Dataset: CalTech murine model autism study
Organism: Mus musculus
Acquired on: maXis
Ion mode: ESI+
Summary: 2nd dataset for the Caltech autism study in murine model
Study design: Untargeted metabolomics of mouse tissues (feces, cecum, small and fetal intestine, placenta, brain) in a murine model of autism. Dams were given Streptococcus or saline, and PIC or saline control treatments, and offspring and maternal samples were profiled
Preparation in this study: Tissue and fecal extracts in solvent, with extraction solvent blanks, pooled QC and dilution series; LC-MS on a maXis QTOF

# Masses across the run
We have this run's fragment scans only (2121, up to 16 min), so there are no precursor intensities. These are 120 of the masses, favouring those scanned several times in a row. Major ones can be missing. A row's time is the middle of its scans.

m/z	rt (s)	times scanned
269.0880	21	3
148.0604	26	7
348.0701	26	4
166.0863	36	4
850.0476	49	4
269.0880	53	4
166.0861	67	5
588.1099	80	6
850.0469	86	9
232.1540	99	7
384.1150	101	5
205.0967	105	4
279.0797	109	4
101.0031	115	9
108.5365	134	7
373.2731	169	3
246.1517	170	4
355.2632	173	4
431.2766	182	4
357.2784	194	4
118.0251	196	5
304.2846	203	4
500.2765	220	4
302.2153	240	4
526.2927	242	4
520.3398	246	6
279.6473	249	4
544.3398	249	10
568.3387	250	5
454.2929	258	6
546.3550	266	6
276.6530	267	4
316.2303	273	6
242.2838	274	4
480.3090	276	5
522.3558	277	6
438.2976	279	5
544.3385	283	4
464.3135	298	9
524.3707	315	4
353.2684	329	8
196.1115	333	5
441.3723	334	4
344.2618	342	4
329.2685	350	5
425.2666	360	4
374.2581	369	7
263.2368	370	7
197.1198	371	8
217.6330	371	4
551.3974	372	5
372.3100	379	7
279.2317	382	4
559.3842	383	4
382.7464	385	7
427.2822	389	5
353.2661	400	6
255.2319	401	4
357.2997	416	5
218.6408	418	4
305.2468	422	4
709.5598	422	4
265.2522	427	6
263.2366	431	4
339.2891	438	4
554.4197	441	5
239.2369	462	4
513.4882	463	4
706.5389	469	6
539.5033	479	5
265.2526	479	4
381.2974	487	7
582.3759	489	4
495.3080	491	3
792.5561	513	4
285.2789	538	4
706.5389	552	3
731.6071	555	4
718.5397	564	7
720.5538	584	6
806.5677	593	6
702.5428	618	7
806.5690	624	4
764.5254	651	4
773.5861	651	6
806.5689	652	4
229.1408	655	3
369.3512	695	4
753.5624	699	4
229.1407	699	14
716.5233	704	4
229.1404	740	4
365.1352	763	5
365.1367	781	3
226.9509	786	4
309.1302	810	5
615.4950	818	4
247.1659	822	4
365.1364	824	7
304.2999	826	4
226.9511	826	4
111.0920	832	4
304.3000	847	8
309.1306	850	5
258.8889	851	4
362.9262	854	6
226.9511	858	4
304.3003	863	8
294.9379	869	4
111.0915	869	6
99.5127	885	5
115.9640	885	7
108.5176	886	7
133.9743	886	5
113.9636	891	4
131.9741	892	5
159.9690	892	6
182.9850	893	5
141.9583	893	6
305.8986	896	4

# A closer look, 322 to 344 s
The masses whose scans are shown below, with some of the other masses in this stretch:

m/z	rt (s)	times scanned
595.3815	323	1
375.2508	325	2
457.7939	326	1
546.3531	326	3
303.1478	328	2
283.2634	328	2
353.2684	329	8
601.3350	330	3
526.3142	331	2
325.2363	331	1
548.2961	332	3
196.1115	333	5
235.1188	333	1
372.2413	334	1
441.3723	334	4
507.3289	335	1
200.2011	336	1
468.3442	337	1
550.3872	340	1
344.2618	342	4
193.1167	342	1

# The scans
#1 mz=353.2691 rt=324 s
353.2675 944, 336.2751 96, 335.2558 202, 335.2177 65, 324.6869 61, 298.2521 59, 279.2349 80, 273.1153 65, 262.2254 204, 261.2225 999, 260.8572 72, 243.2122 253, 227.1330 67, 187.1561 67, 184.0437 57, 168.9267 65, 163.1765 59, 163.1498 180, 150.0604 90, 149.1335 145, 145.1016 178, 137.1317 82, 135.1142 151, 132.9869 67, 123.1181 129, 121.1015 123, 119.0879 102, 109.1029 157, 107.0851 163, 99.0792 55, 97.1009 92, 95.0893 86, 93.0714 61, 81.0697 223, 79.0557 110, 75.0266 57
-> Ion C21H37O4+, likely [M+H]+ of C21H36O4; structure open. Estimated probability 0.94.
Peak formulas, by exact mass:
- 81.0697 = C6H9+
- 97.1009 = C7H13+
- 99.0792 = C6H11O+
- 107.0851 = C8H11+
- 121.1015 = C9H13+
- 123.1181 = C9H15+
- 137.1317 = C10H17+
- 145.1016 = C11H13+
- 149.1335 = C11H17+
- 243.2122 = C18H27+
- 261.2225 = C18H29O+ (loss of C3H8O3)
- 335.2558 = C21H35O3+ (loss of H2O)
- 353.2675 = C21H37O4+ (precursor)

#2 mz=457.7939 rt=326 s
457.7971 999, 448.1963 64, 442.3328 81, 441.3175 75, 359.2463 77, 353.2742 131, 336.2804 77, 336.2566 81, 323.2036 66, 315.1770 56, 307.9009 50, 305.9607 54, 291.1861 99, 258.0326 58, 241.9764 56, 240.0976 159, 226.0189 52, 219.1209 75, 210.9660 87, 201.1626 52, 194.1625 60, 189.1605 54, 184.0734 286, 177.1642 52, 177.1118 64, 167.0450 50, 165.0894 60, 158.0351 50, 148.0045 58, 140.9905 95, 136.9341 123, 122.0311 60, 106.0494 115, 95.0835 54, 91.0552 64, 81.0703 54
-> Low-mass fragments fit 106.0494 C3H8NO3+, 91.0552 C7H7+, 81.0703 C6H9+.

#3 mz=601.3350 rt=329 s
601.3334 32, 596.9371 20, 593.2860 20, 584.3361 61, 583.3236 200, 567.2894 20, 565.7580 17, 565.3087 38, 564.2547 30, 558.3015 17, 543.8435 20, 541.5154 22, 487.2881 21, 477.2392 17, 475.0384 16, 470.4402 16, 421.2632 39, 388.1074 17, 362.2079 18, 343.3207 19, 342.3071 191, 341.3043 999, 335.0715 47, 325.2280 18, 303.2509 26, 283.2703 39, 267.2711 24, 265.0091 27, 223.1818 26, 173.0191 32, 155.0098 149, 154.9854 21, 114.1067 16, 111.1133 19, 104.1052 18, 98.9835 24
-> Lipid LPI 18:0 (C27H53O12P, [M+H]+); chains and positions are not fixed. Estimated probability 0.91.
Peak formulas, by exact mass:
- 155.0098 = C3H8O5P+
- 335.0715 = C9H20O11P+
- 341.3043 = C21H41O3+
- 583.3236 = C27H52O11P+ (loss of H2O)
- 601.3334 = C27H54O12P+ (precursor)

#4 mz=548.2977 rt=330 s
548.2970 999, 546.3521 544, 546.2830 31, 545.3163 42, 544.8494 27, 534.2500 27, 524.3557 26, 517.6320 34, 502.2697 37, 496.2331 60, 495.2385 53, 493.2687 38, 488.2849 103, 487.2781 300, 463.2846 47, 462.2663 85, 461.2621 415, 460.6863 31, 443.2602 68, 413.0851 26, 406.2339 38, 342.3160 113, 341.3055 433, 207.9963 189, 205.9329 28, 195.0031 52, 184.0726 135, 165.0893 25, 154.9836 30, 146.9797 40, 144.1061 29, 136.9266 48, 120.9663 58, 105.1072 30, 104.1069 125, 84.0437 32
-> Composition C24H48NNaO9P+; not identified further. Estimated probability 0.97. Class: Glycerophospholipids.
Peak formulas, by exact mass:
- 84.0437 = C4H6NO+
- 104.1069 = C5H14NO+
- 165.0893 = C8H14NaO2+
- 195.0031 = C3H9NaO6P+
- 341.3055 = C21H41O3+
- 461.2621 = C21H43NaO7P+ (loss of C3H5NO2)
- 487.2781 = C23H45NaO7P+ (loss of CH3NO2)
- 548.2970 = C24H48NNaO9P+ (precursor)

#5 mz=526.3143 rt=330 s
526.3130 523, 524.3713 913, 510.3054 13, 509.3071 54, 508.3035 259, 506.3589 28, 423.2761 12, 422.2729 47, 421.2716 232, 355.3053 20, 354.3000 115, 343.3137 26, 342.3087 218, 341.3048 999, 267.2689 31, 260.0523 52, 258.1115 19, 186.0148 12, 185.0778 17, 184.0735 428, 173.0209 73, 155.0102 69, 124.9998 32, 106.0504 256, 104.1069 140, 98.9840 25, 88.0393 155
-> Lipid LPS 18:0 (C24H48NO9P, [M+H]+); chains and positions are not fixed. Estimated probability 0.95.
Peak formulas, by exact mass:
- 88.0393 = C3H6NO2+
- 104.1069 = C5H14NO+
- 106.0504 = C3H8NO3+
- 155.0102 = C3H8O5P+
- 173.0209 = C3H10O6P+
- 184.0735 = C5H15NO4P+
- 260.0523 = C6H15NO8P+
- 341.3048 = C21H41O3+ (loss of C3H8NO6P)
- 354.3000 = C21H40NO3+ (loss of C3H9O6P)
- 421.2716 = C21H42O6P+ (loss of C3H7NO3)
- 508.3035 = C24H47NO8P+ (loss of H2O)
- 526.3130 = C24H49NO9P+ (precursor)

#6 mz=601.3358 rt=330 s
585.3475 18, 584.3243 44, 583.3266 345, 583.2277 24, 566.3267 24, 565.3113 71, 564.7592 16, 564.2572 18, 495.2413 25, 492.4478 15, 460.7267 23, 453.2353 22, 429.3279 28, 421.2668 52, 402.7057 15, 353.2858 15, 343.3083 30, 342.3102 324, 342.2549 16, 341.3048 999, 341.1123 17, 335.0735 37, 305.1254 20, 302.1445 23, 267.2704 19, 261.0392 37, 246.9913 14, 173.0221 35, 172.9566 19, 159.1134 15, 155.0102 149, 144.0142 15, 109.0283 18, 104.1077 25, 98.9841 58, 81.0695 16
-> Lipid LPI 18:0 (C27H53O12P, [M+H]+); chains and positions are not fixed. Estimated probability 0.92.
Peak formulas, by exact mass:
- 98.9841 = H4O4P+
- 155.0102 = C3H8O5P+
- 341.3048 = C21H41O3+
- 565.3113 = C27H50O10P+ (loss of 2 H2O)
- 583.3266 = C27H52O11P+ (loss of H2O)

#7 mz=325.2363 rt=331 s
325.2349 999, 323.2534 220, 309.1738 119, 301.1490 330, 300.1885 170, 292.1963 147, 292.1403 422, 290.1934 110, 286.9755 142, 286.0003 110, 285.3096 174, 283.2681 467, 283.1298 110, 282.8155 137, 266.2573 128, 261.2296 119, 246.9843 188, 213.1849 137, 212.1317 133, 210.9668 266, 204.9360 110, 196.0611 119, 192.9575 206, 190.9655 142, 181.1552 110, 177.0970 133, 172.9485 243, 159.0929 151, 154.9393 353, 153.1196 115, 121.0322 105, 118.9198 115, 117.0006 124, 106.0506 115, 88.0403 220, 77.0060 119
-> Low-mass fragments fit 106.0506 C3H8NO3+, 88.0403 C3H6NO2+.

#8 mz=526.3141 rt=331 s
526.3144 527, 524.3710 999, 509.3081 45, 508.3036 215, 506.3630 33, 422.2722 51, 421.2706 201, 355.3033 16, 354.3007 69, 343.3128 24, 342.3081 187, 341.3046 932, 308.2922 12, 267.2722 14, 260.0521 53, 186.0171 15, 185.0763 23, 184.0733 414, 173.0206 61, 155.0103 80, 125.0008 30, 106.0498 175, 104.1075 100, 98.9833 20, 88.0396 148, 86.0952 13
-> Composition C24H49NO9P+; not identified further. Estimated probability 1.00. Class: Glycerophospholipids.
Peak formulas, by exact mass:
- 88.0396 = C3H6NO2+
- 104.1075 = C5H14NO+
- 106.0498 = C3H8NO3+
- 155.0103 = C3H8O5P+
- 173.0206 = C3H10O6P+
- 184.0733 = C5H15NO4P+
- 260.0521 = C6H15NO8P+
- 341.3046 = C21H41O3+ (loss of C3H8NO6P)
- 354.3007 = C21H40NO3+ (loss of C3H9O6P)
- 421.2706 = C21H42O6P+ (loss of C3H7NO3)
- 508.3036 = C24H47NO8P+ (loss of H2O)
- 526.3144 = C24H49NO9P+ (precursor)

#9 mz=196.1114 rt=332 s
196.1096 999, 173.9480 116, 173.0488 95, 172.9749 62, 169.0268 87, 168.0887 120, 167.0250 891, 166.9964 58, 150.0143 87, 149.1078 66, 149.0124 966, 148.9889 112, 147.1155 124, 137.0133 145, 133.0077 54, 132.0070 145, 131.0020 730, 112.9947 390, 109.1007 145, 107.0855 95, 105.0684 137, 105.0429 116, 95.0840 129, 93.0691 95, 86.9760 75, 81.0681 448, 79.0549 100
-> Low-mass fragments fit 107.0855 C8H11+, 79.0549 C6H7+.

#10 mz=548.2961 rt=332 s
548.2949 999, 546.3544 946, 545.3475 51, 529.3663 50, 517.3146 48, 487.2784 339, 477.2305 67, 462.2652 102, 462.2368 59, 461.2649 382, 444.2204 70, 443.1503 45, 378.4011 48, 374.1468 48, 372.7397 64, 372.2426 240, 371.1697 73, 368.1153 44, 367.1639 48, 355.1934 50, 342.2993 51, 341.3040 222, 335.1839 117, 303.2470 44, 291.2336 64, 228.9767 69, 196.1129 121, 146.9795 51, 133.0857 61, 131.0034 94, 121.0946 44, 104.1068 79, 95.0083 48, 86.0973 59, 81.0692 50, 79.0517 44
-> Appears at about the same time as scan 5, and together they fit one molecule, C24H48NO9P, as [M+H]+ there and [M+Na]+ here. That would make the ion C24H48NNaO9P+.
Peak formulas, by exact mass:
- 81.0692 = C6H9+
- 86.0973 = C5H12N+
- 104.1068 = C5H14NO+
- 133.0857 = C6H13O3+
- 196.1129 = C14H14N+
- 291.2336 = C19H31O2+
- 341.3040 = C21H41O3+
- 342.2993 = C20H40NO3+
- 487.2784 = C23H45NaO7P+ (loss of CH3NO2)
- 548.2949 = C24H48NNaO9P+ (precursor)

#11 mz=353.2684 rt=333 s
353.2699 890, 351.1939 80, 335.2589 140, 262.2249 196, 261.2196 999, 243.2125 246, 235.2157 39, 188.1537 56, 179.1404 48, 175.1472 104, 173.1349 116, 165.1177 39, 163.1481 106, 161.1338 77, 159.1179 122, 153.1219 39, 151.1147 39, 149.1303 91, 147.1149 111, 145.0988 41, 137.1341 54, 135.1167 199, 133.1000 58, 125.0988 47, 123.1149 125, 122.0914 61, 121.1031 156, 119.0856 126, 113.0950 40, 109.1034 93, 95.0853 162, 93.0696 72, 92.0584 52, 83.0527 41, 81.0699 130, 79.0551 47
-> Tentatively the lipid MG 18:3 (C21H36O4, [M+H]+). Estimated probability 0.58.
Peak formulas, by exact mass:
- 79.0551 = C6H7+
- 81.0699 = C6H9+
- 93.0696 = C7H9+
- 95.0853 = C7H11+
- 113.0950 = C7H13O+
- 119.0856 = C9H11+
- 133.1000 = C10H13+
- 135.1167 = C10H15+
- 159.1179 = C12H15+
- 163.1481 = C12H19+ (loss of C9H18O4)
- 175.1472 = C13H19+ (loss of C8H18O4)
- 243.2125 = C18H27+
- 261.2196 = C18H29O+ (loss of C3H8O3)
- 335.2589 = C21H35O3+ (loss of H2O)
- 353.2699 = C21H37O4+ (precursor)

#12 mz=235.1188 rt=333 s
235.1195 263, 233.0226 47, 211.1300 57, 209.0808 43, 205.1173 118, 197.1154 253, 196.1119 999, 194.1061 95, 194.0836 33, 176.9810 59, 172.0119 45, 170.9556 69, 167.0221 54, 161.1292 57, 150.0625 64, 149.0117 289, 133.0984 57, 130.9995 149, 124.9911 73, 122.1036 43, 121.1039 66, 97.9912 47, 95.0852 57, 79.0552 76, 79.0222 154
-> Low-mass fragments fit 95.0852 C7H11+.

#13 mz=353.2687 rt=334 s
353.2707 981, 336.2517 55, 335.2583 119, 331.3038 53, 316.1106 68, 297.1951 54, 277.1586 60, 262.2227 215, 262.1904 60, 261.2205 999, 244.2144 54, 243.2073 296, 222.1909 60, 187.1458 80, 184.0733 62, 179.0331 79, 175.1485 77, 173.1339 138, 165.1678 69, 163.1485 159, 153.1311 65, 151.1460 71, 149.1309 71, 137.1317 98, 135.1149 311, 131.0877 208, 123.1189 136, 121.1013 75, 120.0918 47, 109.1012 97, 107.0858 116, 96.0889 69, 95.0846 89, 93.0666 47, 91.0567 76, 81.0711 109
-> Tentatively the lipid MG 18:3 (C21H36O4, [M+H]+). Estimated probability 0.58.
Peak formulas, by exact mass:
- 81.0711 = C6H9+
- 95.0846 = C7H11+
- 107.0858 = C8H11+
- 109.1012 = C8H13+
- 121.1013 = C9H13+
- 137.1317 = C10H17+
- 163.1485 = C12H19+ (loss of C9H18O4)
- 173.1339 = C13H17+
- 175.1485 = C13H19+ (loss of C8H18O4)
- 261.2205 = C18H29O+ (loss of C3H8O3)
- 335.2583 = C21H35O3+ (loss of H2O)
- 353.2707 = C21H37O4+ (precursor)

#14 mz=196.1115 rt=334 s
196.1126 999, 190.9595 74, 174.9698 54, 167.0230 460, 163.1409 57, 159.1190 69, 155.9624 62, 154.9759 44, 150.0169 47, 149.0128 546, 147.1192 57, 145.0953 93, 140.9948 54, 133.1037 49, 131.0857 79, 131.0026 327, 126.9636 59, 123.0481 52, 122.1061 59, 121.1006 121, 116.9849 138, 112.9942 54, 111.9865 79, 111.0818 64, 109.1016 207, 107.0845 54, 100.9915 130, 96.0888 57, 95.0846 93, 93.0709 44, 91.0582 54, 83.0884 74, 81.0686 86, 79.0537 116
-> Low-mass fragments fit 131.0857 C10H11+, 93.0709 C7H9+.

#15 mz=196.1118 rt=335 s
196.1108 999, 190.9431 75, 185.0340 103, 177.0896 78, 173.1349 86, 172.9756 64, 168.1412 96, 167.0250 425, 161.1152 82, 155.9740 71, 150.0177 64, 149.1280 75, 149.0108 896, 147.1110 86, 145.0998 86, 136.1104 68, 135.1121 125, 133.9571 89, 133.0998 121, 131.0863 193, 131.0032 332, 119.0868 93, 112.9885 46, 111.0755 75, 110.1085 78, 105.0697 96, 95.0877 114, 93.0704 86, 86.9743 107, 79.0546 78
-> Low-mass fragments fit 149.1280 C6H17N2O2+, 135.1121 C5H15N2O2+, 131.0863 C10H11+, 119.0868 C9H11+, 93.0704 C7H9+, 79.0546 C6H7+.

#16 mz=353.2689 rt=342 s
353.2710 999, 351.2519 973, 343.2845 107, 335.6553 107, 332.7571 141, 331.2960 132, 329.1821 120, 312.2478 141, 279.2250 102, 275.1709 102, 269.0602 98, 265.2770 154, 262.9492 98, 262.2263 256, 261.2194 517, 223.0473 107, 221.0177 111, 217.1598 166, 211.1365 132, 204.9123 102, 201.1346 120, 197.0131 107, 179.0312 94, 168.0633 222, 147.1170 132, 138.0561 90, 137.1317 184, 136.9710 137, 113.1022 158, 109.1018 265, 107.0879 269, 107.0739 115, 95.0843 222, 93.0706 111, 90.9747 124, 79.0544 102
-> Tentative composition C21H37O4+.

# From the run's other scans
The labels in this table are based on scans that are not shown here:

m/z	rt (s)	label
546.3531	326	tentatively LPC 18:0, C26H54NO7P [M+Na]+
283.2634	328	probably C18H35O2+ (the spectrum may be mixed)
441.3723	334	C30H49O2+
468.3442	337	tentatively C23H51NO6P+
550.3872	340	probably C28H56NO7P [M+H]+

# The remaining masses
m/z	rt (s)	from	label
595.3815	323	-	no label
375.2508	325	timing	probably [M+Na]+ of the molecule that gives 353.2684 (tentatively MG 18:3)
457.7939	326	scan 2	no label
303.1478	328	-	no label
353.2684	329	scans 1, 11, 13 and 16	tentatively MG 18:3, C21H36O4 [M+H]+
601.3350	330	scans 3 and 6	LPI 18:0, C27H53O12P [M+H]+
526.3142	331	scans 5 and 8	LPS 18:0, C24H48NO9P [M+H]+
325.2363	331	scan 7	no label
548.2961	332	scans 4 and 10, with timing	probably [M+Na]+ of the molecule that gives 526.3142 (LPS 18:0)
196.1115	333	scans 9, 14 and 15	no label
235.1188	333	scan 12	no label
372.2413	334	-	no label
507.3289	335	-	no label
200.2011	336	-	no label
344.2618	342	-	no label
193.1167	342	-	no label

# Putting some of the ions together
- At 329 s, 2 masses probably come from one molecule, tentatively MG 18:3 (C21H36O4): 353.2684 [M+H]+ and 375.2508 [M+Na]+.
- At 331 s, 2 masses probably come from one molecule, LPS 18:0 (C24H48NO9P): 526.3142 [M+H]+ and 548.2961 [M+Na]+.